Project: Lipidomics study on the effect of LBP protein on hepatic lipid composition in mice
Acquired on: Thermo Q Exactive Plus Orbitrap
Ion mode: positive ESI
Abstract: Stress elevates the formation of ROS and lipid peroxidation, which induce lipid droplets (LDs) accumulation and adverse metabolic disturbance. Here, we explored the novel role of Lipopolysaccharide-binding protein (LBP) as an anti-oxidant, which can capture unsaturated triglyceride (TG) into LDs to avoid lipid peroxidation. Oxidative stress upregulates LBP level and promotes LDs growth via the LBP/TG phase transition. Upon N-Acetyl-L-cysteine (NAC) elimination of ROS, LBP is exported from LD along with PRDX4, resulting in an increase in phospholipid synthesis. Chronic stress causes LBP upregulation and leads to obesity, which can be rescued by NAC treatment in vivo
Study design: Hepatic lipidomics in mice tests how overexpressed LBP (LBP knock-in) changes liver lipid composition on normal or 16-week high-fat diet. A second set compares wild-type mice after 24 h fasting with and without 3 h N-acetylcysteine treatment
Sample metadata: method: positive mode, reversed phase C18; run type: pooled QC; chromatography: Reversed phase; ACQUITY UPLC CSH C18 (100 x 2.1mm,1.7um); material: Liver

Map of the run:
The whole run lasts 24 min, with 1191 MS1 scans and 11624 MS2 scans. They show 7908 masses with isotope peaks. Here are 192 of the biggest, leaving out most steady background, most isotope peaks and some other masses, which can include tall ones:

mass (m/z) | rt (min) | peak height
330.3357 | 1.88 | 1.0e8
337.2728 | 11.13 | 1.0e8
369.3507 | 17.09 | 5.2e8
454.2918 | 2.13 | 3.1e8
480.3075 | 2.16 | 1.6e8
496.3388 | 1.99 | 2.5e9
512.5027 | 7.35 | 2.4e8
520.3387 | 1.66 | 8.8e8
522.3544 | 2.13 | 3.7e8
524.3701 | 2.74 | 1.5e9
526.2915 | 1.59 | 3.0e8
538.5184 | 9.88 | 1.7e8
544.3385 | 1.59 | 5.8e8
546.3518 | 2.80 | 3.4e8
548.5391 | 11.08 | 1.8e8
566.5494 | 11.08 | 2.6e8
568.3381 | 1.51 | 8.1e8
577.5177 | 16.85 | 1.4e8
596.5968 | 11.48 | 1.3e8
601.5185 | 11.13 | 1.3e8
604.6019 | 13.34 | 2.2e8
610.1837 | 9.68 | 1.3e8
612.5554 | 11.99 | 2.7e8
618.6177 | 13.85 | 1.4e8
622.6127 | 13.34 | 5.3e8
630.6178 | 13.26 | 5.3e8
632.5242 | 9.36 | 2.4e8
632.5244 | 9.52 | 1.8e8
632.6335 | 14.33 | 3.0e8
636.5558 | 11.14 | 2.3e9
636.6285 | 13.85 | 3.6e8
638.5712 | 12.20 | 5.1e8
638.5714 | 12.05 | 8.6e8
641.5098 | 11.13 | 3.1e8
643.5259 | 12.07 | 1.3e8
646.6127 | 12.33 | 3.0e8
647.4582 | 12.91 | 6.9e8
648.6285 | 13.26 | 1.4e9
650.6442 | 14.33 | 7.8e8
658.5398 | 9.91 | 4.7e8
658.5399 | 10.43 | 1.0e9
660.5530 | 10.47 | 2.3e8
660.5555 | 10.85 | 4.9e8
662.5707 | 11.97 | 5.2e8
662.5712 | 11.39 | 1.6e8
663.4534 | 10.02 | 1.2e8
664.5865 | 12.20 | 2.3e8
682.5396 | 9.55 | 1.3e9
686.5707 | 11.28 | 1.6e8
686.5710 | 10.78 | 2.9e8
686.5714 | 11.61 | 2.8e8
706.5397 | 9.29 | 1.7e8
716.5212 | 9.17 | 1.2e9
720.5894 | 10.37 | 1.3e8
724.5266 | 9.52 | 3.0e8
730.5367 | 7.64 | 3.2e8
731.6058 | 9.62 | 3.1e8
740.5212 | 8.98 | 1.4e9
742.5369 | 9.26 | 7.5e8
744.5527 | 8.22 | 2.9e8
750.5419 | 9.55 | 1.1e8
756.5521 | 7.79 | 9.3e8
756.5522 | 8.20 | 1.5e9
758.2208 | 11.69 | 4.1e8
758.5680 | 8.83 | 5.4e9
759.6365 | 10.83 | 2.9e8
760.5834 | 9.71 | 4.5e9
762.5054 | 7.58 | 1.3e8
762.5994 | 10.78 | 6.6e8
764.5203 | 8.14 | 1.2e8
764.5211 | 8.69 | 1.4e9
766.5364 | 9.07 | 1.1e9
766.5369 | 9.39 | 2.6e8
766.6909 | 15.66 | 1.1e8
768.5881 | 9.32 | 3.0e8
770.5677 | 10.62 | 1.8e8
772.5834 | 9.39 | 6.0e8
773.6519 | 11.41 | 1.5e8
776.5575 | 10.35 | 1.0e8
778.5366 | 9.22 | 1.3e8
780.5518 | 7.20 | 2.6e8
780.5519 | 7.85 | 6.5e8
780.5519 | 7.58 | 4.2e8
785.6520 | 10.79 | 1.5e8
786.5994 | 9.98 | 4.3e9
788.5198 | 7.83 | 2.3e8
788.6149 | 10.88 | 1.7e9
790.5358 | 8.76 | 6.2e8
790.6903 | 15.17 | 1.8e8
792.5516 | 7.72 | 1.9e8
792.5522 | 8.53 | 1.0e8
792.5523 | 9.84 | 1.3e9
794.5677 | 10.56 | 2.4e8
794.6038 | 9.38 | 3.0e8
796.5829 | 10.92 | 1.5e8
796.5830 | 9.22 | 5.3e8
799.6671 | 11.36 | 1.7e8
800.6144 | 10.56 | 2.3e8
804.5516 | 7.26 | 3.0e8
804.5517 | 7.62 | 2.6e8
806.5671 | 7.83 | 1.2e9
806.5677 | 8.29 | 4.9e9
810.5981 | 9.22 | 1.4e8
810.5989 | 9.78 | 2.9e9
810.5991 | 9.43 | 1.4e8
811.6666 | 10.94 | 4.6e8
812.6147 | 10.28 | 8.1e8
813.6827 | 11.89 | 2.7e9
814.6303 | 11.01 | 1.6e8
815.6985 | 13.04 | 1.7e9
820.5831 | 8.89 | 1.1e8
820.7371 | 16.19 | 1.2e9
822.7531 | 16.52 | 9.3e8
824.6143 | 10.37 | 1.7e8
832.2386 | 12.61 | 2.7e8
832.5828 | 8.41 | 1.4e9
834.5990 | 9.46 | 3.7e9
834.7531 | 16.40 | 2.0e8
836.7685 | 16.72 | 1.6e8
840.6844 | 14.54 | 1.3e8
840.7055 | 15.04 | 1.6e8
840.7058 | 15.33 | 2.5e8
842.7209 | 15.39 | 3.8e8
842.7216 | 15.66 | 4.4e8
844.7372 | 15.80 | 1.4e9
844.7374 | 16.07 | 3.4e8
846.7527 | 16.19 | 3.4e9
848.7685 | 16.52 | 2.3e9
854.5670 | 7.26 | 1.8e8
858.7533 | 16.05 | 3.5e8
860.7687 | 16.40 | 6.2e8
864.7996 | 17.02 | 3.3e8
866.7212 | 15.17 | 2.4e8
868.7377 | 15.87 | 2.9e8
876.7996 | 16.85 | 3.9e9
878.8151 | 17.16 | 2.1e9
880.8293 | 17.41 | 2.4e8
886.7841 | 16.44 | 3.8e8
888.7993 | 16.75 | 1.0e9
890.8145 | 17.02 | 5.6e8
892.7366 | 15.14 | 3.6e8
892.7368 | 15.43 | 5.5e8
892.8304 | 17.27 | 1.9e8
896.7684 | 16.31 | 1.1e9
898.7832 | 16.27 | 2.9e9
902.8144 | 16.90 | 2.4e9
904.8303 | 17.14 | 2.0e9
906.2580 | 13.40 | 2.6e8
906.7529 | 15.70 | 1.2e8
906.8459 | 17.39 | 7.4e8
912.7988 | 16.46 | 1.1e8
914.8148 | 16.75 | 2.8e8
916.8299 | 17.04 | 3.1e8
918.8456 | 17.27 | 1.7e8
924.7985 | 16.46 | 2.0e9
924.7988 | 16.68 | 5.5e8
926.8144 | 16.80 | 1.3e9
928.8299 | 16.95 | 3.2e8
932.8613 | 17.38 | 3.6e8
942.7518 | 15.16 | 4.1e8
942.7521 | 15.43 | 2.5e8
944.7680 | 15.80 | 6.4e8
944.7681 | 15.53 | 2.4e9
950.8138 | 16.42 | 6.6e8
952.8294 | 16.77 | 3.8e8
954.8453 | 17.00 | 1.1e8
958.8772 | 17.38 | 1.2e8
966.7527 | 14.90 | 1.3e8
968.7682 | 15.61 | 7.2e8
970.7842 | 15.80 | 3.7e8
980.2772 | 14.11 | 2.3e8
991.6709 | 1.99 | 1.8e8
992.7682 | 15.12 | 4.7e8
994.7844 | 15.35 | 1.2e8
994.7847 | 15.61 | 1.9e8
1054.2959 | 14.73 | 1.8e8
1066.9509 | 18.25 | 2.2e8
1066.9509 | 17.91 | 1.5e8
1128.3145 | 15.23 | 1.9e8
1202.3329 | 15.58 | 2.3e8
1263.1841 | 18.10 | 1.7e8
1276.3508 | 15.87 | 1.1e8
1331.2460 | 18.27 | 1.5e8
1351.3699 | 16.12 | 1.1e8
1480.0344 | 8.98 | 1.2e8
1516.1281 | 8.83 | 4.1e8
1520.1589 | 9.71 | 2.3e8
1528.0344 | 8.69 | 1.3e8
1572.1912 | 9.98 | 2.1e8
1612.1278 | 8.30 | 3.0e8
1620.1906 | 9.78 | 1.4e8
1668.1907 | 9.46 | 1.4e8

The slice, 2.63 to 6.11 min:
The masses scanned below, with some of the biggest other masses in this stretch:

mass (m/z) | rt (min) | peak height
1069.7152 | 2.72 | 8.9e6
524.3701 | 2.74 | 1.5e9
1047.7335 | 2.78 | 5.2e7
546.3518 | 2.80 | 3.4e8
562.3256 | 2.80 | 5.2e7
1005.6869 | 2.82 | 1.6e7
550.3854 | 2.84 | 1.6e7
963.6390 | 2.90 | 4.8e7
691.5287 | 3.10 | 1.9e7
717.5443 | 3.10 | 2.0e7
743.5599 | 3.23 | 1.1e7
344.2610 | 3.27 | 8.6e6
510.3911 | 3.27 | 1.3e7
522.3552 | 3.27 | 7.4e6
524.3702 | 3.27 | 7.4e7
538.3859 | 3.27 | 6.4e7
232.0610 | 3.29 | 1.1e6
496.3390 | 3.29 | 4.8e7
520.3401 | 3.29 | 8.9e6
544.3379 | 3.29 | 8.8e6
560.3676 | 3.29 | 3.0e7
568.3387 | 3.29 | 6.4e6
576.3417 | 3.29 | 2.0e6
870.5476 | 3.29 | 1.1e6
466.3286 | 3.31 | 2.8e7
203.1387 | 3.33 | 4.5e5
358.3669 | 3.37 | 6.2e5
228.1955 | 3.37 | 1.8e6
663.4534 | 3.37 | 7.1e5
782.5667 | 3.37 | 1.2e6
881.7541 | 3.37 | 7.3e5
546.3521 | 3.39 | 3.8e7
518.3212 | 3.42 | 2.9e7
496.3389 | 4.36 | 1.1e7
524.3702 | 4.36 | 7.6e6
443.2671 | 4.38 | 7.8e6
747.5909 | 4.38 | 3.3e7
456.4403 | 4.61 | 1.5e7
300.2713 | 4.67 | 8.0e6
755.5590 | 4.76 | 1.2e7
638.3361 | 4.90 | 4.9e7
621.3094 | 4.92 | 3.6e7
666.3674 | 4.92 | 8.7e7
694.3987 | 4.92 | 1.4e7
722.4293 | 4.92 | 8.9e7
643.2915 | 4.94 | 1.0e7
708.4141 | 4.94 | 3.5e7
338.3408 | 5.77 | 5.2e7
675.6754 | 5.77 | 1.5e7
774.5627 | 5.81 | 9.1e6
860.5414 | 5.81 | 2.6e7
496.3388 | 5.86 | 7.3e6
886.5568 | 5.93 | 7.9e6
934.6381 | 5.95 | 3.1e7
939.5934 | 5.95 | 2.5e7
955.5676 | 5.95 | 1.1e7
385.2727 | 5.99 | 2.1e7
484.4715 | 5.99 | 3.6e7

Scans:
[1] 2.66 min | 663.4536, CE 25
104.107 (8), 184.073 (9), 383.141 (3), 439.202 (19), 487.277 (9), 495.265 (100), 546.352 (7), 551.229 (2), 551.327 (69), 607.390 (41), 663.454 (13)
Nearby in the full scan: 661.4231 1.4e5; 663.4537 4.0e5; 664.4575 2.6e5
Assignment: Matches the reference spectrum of Tris(2,4-di-tert-butylphenyl)phosphate. Formula C42H63O4P, ion [M+H]+, structure CC(C)(C)c1ccc(OP(=O)(Oc2ccc(C(C)(C)C)cc2C(C)(C)C)Oc2ccc(C(C)(C)C)cc2C(C)(C)C)c(C(C)(C)C)c1.
Peaks: 383.141 = C22H24O4P+; 495.265 = C30H40O4P+ (loss of C12H24); 551.327 = C34H48O4P+ (loss of C8H16); 607.390 = C38H56O4P+ (loss of C4H8); 663.454 = C42H64O4P+ precursor

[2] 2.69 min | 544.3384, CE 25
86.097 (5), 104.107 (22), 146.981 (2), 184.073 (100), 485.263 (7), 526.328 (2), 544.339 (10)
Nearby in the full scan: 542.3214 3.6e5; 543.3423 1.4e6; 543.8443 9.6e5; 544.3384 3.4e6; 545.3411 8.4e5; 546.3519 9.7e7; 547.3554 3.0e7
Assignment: Ion formula C26H52NNaO7P+; adduct and structure open. Another ion of the same compound would help confirm this. (p = 0.91).
Peaks: 86.097 = C5H12N+; 104.107 = C5H14NO+; 485.263 = C23H43NaO7P+ (loss of C3H9N); 544.339 = C26H52NNaO7P+ precursor

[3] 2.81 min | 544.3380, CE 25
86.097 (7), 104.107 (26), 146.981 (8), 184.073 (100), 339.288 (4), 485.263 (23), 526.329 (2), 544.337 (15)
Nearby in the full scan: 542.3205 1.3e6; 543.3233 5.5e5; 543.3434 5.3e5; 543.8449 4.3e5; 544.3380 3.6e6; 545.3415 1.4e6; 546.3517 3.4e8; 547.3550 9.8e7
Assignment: Ion formula C26H52NNaO7P+; adduct and structure open. Another ion of the same compound would help confirm this. (p = 0.98).
Peaks: 86.097 = C5H12N+; 104.107 = C5H14NO+; 146.981 = C2H5NaO4P+; 339.288 = C19H40NaO3+; 544.337 = C26H52NNaO7P+ precursor

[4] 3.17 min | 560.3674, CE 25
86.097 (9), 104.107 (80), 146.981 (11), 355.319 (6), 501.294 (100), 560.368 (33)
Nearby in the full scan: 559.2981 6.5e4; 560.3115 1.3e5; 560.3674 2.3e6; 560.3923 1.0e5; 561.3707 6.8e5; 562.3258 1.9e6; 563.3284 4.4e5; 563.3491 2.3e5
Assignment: Likely formula C27H56NO7P ([M+Na]+, ion C27H56NNaO7P+). (p = 0.97).
Peaks: 86.097 = C5H12N+; 104.107 = C5H14NO+; 146.981 = C2H5NaO4P+; 501.294 = C24H47NaO7P+ (loss of C3H9N); 560.368 = C27H56NNaO7P+ precursor

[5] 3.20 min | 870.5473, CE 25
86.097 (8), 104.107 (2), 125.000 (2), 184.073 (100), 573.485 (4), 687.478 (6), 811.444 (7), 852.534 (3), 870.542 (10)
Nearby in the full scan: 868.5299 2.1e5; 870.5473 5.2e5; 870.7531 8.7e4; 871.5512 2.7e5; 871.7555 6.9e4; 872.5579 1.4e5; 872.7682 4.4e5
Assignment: Ion formula probably C46H81NO12P+. (p = 0.76).
Possible structures (probability): CCCCCC(O)C=CC1C(=O)CC(O)C1CCCCCCC(=O)OC(COC(=O)CCCCCCCCc1oc(CCC)c(C)c1C)COP(=O)(O)OCC[N+](C)(C)C as [M+H]+ 15%; CCCCCC(O)C=CC1C(=O)CC(O)C1CCCCCCC(=O)OCC(COP(=O)(O)OCC[N+](C)(C)C)OC(=O)CCCCCCCCc1oc(CCC)c(C)c1C as [M+H]+ 8%; CCC=CCC(C=CC1C2CC(OO2)C1CC=CCCCC(=O)OC(COC(=O)CCCCCCCC=CCCCCCCCC)COP(=O)([O-])OCC[N+](C)(C)C)OO as [M+H]+ 3%; other 74%
Peaks: 86.097 = C5H12N+; 184.073 = C5H15NO4P+; 687.478 = C41H68O6P+ (loss of C5H13NO6); 870.542 = C46H81NO12P+ precursor

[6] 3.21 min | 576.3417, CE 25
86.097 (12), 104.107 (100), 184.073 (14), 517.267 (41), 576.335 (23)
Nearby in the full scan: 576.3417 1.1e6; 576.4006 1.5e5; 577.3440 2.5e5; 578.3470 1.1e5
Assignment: Elutes with scan 4, and together they fit one molecule, C27H56NO7P, as [M+Na]+ there and [M+K]+ here. Tentatively CCCCCCCCCCCCCCCCCC(=O)OCC(O)COP(=O)([O-])OCCC[N+](C)(C)C or a related isomer (C27H56NO7P, [M+K]+). (p = 0.51). Class: Glycerophospholipids. Another ion of the same compound would help confirm this.
Peaks: 86.097 = C5H12N+; 104.107 = C5H14NO+

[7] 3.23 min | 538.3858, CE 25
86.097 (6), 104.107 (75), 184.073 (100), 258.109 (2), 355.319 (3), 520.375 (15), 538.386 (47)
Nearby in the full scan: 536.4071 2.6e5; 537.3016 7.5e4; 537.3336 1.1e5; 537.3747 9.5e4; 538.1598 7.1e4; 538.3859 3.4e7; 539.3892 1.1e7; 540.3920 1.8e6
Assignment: Elutes with scan 6, and the two masses fit one molecule, C27H56NO7P, as [M+K]+ there and [M+H]+ here. LPC 19:0, C27H56NO7P, [M+H]+; lysophosphatidylcholine by its class-specific fragments.
Peaks: 86.097 = C5H12N+; 104.107 = C5H14NO+; 184.073 = C5H15NO4P+; 520.375 = C27H55NO6P+ (loss of H2O); 538.386 = C27H57NO7P+ precursor

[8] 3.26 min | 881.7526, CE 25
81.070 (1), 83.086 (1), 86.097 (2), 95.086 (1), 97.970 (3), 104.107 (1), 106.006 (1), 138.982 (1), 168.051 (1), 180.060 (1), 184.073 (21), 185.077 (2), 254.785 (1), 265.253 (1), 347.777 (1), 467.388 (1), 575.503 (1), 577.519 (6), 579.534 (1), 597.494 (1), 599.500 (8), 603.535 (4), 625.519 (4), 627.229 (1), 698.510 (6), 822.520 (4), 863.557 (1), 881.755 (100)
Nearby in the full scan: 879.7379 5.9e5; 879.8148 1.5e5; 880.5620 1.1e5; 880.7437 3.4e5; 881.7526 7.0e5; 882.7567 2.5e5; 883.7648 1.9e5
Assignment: Small ions: 104.107 C5H14NO+, 95.086 C7H11+, 86.097 C5H12N+.

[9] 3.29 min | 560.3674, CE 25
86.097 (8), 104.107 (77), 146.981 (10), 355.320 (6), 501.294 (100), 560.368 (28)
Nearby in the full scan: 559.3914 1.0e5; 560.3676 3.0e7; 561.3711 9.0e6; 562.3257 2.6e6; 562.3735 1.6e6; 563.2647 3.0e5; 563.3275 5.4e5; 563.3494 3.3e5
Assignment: Comes out with scan 7, and the two masses fit one molecule, C27H56NO7P, as [M+H]+ there and [M+Na]+ here. The ion is then C27H56NNaO7P+.
Peaks: 86.097 = C5H12N+; 104.107 = C5H14NO+; 146.981 = C2H5NaO4P+; 501.294 = C24H47NaO7P+ (loss of C3H9N); 560.368 = C27H56NNaO7P+ precursor

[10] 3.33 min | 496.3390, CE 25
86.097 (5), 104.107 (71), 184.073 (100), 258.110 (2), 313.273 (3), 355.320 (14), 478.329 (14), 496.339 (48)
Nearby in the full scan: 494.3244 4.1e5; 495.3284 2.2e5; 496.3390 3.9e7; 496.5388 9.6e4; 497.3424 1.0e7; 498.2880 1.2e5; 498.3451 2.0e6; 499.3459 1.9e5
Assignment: Ion formula C24H51NO7P+; adduct and structure open. (p = 0.99).
Peaks: 86.097 = C5H12N+; 104.107 = C5H14NO+; 184.073 = C5H15NO4P+; 355.320 = C22H43O3+ (loss of C2H8NO4P); 478.329 = C24H49NO6P+ (loss of H2O); 496.339 = C24H51NO7P+ precursor

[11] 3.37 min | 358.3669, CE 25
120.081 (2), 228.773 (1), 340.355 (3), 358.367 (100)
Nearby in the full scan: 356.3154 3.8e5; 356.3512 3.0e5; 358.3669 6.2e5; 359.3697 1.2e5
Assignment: Ion formula C22H48NO2+; adduct and structure open. This scan alone may not settle the call.

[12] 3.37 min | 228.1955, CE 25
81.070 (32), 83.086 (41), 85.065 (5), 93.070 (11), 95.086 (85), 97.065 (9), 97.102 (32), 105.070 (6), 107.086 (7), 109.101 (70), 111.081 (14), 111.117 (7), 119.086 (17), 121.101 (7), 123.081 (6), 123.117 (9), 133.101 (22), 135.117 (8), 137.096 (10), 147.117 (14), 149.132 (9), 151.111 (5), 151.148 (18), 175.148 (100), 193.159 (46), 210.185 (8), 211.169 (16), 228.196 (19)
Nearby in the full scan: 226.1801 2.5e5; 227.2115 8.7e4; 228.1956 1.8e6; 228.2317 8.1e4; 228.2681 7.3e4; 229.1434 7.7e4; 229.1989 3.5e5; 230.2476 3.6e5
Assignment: Ion formula C13H26NO2+; adduct and structure open. (p = 1.00).
Peaks: 81.070 = C6H9+ (loss of C7H17NO2); 83.086 = C6H11+ (loss of C7H15NO2); 85.065 = C5H9O+ (loss of C8H17NO); 93.070 = C7H9+; 95.086 = C7H11+ (loss of C6H15NO2); 97.065 = C6H9O+ (loss of C7H17NO); 97.102 = C7H13+ (loss of C6H13NO2); 105.070 = C8H9+; 107.086 = C8H11+; 109.101 = C8H13+ (loss of C5H13NO2); 111.081 = C7H11O+ (loss of C6H15NO); 111.117 = C8H15+ (loss of C5H11NO2); 119.086 = C9H11+; 121.101 = C9H13+; 123.081 = C8H11O+; 123.117 = C9H15+ (loss of C4H11NO2); 133.101 = C10H13+; 135.117 = C10H15+; 147.117 = C11H15+; 149.132 = C11H17+; 151.111 = C10H15O+; 151.148 = C11H19+ (loss of C2H7NO2); 175.148 = C13H19+ (loss of 2 H2O + NH3); 193.159 = C13H21O+ (loss of H2O + NH3); 210.185 = C13H24NO+ (loss of H2O); 211.169 = C13H23O2+ (loss of NH3); 228.196 = C13H26NO2+ precursor

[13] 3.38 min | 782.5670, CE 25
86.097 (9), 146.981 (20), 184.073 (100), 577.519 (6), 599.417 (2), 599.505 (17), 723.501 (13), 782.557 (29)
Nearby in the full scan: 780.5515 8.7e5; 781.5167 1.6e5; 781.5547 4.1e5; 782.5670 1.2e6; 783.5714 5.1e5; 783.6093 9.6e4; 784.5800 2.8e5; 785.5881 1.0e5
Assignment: Ion formula C42H82NNaO8P+; adduct and structure open. (p = 0.97). Class: Glycerophospholipids.
Peaks: 86.097 = C5H12N+; 146.981 = C2H5NaO4P+; 599.505 = C39H67O4+

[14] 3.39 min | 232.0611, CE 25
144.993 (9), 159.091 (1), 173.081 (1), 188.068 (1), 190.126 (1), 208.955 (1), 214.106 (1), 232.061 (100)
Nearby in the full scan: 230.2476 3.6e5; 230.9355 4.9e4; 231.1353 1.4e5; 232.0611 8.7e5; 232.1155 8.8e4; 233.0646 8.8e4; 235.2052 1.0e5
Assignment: 3[N-Morpholino]propane sulfonic acid, O=S(=O)(O)CCCN1CCOCC1 or a close isomer (C7H15NO4S, [M+Na]+). (p = 0.94).
Possible structures for C7H15NO4S [M+Na]+ (probability): 3[N-Morpholino]propane sulfonic acid, O=S(=O)(O)CCCN1CCOCC1 48%; other 52%
Peaks: 144.993 = C3H6NaO3S+ (loss of C4H9NO); 232.061 = C7H15NNaO4S+ precursor

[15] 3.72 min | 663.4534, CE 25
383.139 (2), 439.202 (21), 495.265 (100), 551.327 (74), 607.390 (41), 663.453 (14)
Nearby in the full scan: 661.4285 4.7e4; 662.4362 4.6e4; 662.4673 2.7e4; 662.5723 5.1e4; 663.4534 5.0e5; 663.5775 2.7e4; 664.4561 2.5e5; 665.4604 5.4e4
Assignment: Tris(2,4-di-tert-butylphenyl)phosphate, C42H63O4P, [M+H]+, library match (level 2). SMILES CC(C)(C)c1ccc(OP(=O)(Oc2ccc(C(C)(C)C)cc2C(C)(C)C)Oc2ccc(C(C)(C)C)cc2C(C)(C)C)c(C(C)(C)C)c1.
Peaks: 439.202 = C26H32O4P+; 495.265 = C30H40O4P+ (loss of C12H24); 607.390 = C38H56O4P+ (loss of C4H8); 663.453 = C42H64O4P+ precursor

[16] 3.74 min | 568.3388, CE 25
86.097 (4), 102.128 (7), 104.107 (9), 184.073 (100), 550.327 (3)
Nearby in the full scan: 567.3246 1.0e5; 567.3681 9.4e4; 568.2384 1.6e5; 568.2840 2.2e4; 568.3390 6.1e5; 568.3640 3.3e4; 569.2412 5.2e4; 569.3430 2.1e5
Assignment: lysophosphatidylcholine; LPC 22:6; C30H50NO7P; [M+H]+.
Peaks: 86.097 = C5H12N+; 102.128 = C6H16N+; 104.107 = C5H14NO+; 184.073 = C5H15NO4P+

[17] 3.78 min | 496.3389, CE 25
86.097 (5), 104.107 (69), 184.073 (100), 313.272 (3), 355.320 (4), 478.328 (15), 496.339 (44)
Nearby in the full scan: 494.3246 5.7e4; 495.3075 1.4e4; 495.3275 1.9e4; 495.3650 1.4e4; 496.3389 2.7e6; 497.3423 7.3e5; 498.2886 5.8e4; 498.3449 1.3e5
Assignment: Level 3: LPC 16:0 | C24H50NO7P | [M+H]+.
Peaks: 86.097 = C5H12N+; 104.107 = C5H14NO+; 184.073 = C5H15NO4P+; 478.328 = C24H49NO6P+ (loss of H2O); 496.339 = C24H51NO7P+ precursor

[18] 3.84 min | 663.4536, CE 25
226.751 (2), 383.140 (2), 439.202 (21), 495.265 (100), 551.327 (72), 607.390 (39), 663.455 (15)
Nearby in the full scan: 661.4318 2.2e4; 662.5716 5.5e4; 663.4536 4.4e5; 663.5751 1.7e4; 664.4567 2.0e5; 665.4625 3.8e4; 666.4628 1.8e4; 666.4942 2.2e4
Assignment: [M+H]+ of Tris(2,4-di-tert-butylphenyl)phosphate (C42H63O4P); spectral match. CC(C)(C)c1ccc(OP(=O)(Oc2ccc(C(C)(C)C)cc2C(C)(C)C)Oc2ccc(C(C)(C)C)cc2C(C)(C)C)c(C(C)(C)C)c1.
Peaks: 383.140 = C22H24O4P+; 495.265 = C30H40O4P+ (loss of C12H24); 551.327 = C34H48O4P+ (loss of C8H16); 607.390 = C38H56O4P+ (loss of C4H8); 663.455 = C42H64O4P+ precursor

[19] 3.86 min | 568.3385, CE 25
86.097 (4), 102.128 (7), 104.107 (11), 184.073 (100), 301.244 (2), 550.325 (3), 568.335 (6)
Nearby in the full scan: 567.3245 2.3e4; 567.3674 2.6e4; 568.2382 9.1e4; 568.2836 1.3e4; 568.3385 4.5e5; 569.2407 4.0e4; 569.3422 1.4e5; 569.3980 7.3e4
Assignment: lysophosphatidylcholine; LPC 22:6; C30H50NO7P; [M+H]+.
Peaks: 86.097 = C5H12N+; 102.128 = C6H16N+; 104.107 = C5H14NO+; 184.073 = C5H15NO4P+; 568.335 = C30H51NO7P+ precursor

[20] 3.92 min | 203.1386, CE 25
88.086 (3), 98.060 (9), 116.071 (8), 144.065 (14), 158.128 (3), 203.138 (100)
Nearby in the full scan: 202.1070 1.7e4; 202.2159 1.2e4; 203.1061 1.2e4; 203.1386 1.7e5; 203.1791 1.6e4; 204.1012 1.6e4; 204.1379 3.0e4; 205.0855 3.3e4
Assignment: Mass differences fit C3H9N to 144.065. Ranked ion formulas (unconfirmed): C9H19N2O3+, score 0.55. Under C9H19N2O3+: assigned product ions: 144.065 C6H10NO3+, 116.071 C5H10NO2+, 98.060 C5H8NO+.

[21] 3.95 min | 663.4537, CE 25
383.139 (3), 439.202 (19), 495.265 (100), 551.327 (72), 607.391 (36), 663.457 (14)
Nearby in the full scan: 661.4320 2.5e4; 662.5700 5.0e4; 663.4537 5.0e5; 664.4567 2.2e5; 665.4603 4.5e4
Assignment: Putatively Tris(2,4-di-tert-butylphenyl)phosphate (C42H63O4P, [M+H]+): CC(C)(C)c1ccc(OP(=O)(Oc2ccc(C(C)(C)C)cc2C(C)(C)C)Oc2ccc(C(C)(C)C)cc2C(C)(C)C)c(C(C)(C)C)c1.
Peaks: 495.265 = C30H40O4P+ (loss of C12H24); 551.327 = C34H48O4P+ (loss of C8H16); 607.391 = C38H56O4P+ (loss of C4H8); 663.457 = C42H64O4P+ precursor

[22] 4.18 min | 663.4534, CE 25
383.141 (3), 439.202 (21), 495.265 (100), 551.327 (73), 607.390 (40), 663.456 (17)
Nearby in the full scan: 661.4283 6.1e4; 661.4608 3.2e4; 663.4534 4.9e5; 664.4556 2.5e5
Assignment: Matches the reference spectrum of Tris(2,4-di-tert-butylphenyl)phosphate. Formula C42H63O4P, ion [M+H]+, structure CC(C)(C)c1ccc(OP(=O)(Oc2ccc(C(C)(C)C)cc2C(C)(C)C)Oc2ccc(C(C)(C)C)cc2C(C)(C)C)c(C(C)(C)C)c1.
Peaks: 383.141 = C22H24O4P+; 495.265 = C30H40O4P+ (loss of C12H24); 551.327 = C34H48O4P+ (loss of C8H16); 607.390 = C38H56O4P+ (loss of C4H8); 663.456 = C42H64O4P+ precursor

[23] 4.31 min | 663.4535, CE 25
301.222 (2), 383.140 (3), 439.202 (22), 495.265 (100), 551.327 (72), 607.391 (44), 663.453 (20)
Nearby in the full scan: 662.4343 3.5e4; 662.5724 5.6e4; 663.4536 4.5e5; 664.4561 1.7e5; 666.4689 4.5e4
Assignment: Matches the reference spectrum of Tris(2,4-di-tert-butylphenyl)phosphate. Formula C42H63O4P, ion [M+H]+, structure CC(C)(C)c1ccc(OP(=O)(Oc2ccc(C(C)(C)C)cc2C(C)(C)C)Oc2ccc(C(C)(C)C)cc2C(C)(C)C)c(C(C)(C)C)c1.
Peaks: 383.140 = C22H24O4P+; 495.265 = C30H40O4P+ (loss of C12H24); 551.327 = C34H48O4P+ (loss of C8H16); 607.391 = C38H56O4P+ (loss of C4H8); 663.453 = C42H64O4P+ precursor

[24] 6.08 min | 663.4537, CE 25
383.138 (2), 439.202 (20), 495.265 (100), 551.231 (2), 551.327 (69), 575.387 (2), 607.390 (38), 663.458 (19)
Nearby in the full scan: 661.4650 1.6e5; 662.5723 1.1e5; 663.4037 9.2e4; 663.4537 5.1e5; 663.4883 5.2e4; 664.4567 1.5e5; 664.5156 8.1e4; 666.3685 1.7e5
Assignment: Ion formula C42H64O4P+; adduct and structure open.

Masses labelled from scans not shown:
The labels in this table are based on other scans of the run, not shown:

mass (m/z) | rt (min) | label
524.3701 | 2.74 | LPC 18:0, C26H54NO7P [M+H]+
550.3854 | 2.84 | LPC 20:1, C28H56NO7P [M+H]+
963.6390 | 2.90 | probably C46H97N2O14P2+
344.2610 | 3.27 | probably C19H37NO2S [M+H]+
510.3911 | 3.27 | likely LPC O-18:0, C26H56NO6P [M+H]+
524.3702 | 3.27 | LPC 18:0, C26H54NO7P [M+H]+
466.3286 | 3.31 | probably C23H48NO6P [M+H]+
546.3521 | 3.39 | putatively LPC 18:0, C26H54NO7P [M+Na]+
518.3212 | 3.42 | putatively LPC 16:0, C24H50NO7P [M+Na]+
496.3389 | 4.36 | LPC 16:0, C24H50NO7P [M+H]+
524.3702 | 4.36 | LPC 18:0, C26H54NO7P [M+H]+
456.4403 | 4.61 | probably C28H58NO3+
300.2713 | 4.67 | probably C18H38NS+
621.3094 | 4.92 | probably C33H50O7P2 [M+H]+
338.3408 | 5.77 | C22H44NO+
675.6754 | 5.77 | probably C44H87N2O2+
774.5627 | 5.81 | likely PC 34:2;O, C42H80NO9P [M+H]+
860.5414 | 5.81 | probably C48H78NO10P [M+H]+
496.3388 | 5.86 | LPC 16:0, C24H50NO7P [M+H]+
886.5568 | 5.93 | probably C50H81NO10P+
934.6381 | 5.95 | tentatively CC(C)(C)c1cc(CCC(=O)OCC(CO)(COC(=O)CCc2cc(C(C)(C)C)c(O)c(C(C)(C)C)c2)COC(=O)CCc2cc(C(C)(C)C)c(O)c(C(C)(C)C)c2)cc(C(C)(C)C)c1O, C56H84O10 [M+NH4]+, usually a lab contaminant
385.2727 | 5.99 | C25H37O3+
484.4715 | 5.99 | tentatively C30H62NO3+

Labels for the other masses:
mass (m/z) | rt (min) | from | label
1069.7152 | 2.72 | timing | probably [2M+Na]+ of the molecule that gives 524.3701 (LPC 18:0)
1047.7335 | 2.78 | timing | probably [2M+H]+ of the molecule that gives 524.3701 (LPC 18:0)
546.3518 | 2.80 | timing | probably [M+Na]+ of the molecule that gives 524.3701 (LPC 18:0)
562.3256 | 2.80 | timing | probably [M+K]+ of the molecule that gives 524.3701 (LPC 18:0)
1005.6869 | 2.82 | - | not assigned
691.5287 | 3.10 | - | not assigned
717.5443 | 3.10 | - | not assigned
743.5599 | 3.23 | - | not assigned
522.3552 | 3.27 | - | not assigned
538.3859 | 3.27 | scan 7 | LPC 19:0, C27H56NO7P [M+H]+
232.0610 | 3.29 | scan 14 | 3[N-Morpholino]propane sulfonic acid or an isomer, C7H15NO4S [M+Na]+, usually a lab contaminant
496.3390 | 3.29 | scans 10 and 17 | LPC 16:0, C24H50NO7P [M+H]+
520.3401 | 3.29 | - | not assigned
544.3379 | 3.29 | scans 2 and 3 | probably C26H52NNaO7P+
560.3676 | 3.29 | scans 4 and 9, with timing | probably [M+Na]+ of the molecule that gives 538.3859 (LPC 19:0)
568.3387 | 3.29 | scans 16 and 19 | LPC 22:6, C30H50NO7P [M+H]+
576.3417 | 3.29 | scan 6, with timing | tentatively CCCCCCCCCCCCCCCCCC(=O)OCC(O)COP(=O)([O-])OCCC[N+](C)(C)C or an isomer, C27H56NO7P [M+K]+, though it may just be [M+K]+ of the molecule that gives 538.3859 (LPC 19:0)
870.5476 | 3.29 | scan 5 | tentatively C46H81NO12P+
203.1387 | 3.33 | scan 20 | not assigned
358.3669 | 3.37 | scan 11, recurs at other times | probably C22H48NO2+ (perhaps background, or a peak's tail)
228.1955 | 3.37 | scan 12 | C13H26NO2+
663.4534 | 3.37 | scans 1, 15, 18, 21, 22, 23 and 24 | putatively Tris(2,4-di-tert-butylphenyl)phosphate, C42H63O4P [M+H]+, usually a lab contaminant
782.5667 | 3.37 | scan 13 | C42H82NNaO8P+
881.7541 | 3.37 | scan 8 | not assigned
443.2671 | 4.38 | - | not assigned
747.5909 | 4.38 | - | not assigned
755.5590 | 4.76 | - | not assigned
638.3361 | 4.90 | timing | probably [M+NH4]+ of the molecule that gives 621.3094 (C33H50O7P2)
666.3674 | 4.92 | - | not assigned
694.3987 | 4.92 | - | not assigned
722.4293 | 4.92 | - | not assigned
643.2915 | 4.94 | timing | probably [M+Na]+ of the molecule that gives 621.3094 (C33H50O7P2)
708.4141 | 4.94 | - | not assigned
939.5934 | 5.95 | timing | probably [M+Na]+ of the molecule that gives 934.6381 (C56H84O10), usually a lab contaminant
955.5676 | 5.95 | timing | probably [M+K]+ of the molecule that gives 934.6381 (C56H84O10), usually a lab contaminant

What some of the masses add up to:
- At 2.74 min, 5 masses probably come from one molecule, LPC 18:0 (C26H54NO7P): 524.3701 [M+H]+, 546.3518 [M+Na]+, 562.3256 [M+K]+, 1047.7335 [2M+H]+ and 1069.7152 [2M+Na]+.
- At 3.27 min, 2 masses probably come from one molecule, LPC 19:0 (C27H56NO7P): 538.3859 [M+H]+ and 560.3676 [M+Na]+.
- At 4.92 min, 3 masses probably come from one molecule, C33H50O7P2: 621.3094 [M+H]+, 643.2915 [M+Na]+ and 638.3361 [M+NH4]+.
- At 5.95 min, 3 masses probably come from one molecule, tentatively CC(C)(C)c1cc(CCC(=O)OCC(CO)(COC(=O)CCc2cc(C(C)(C)C)c(O)c(C(C)(C)C)c2)COC(=O)CCc2cc(C(C)(C)C)c(O)c(C(C)(C)C)c2)cc(C(C)(C)C)c1O (C56H84O10), usually a lab contaminant: 934.6381 [M+NH4]+, 939.5934 [M+Na]+ and 955.5676 [M+K]+.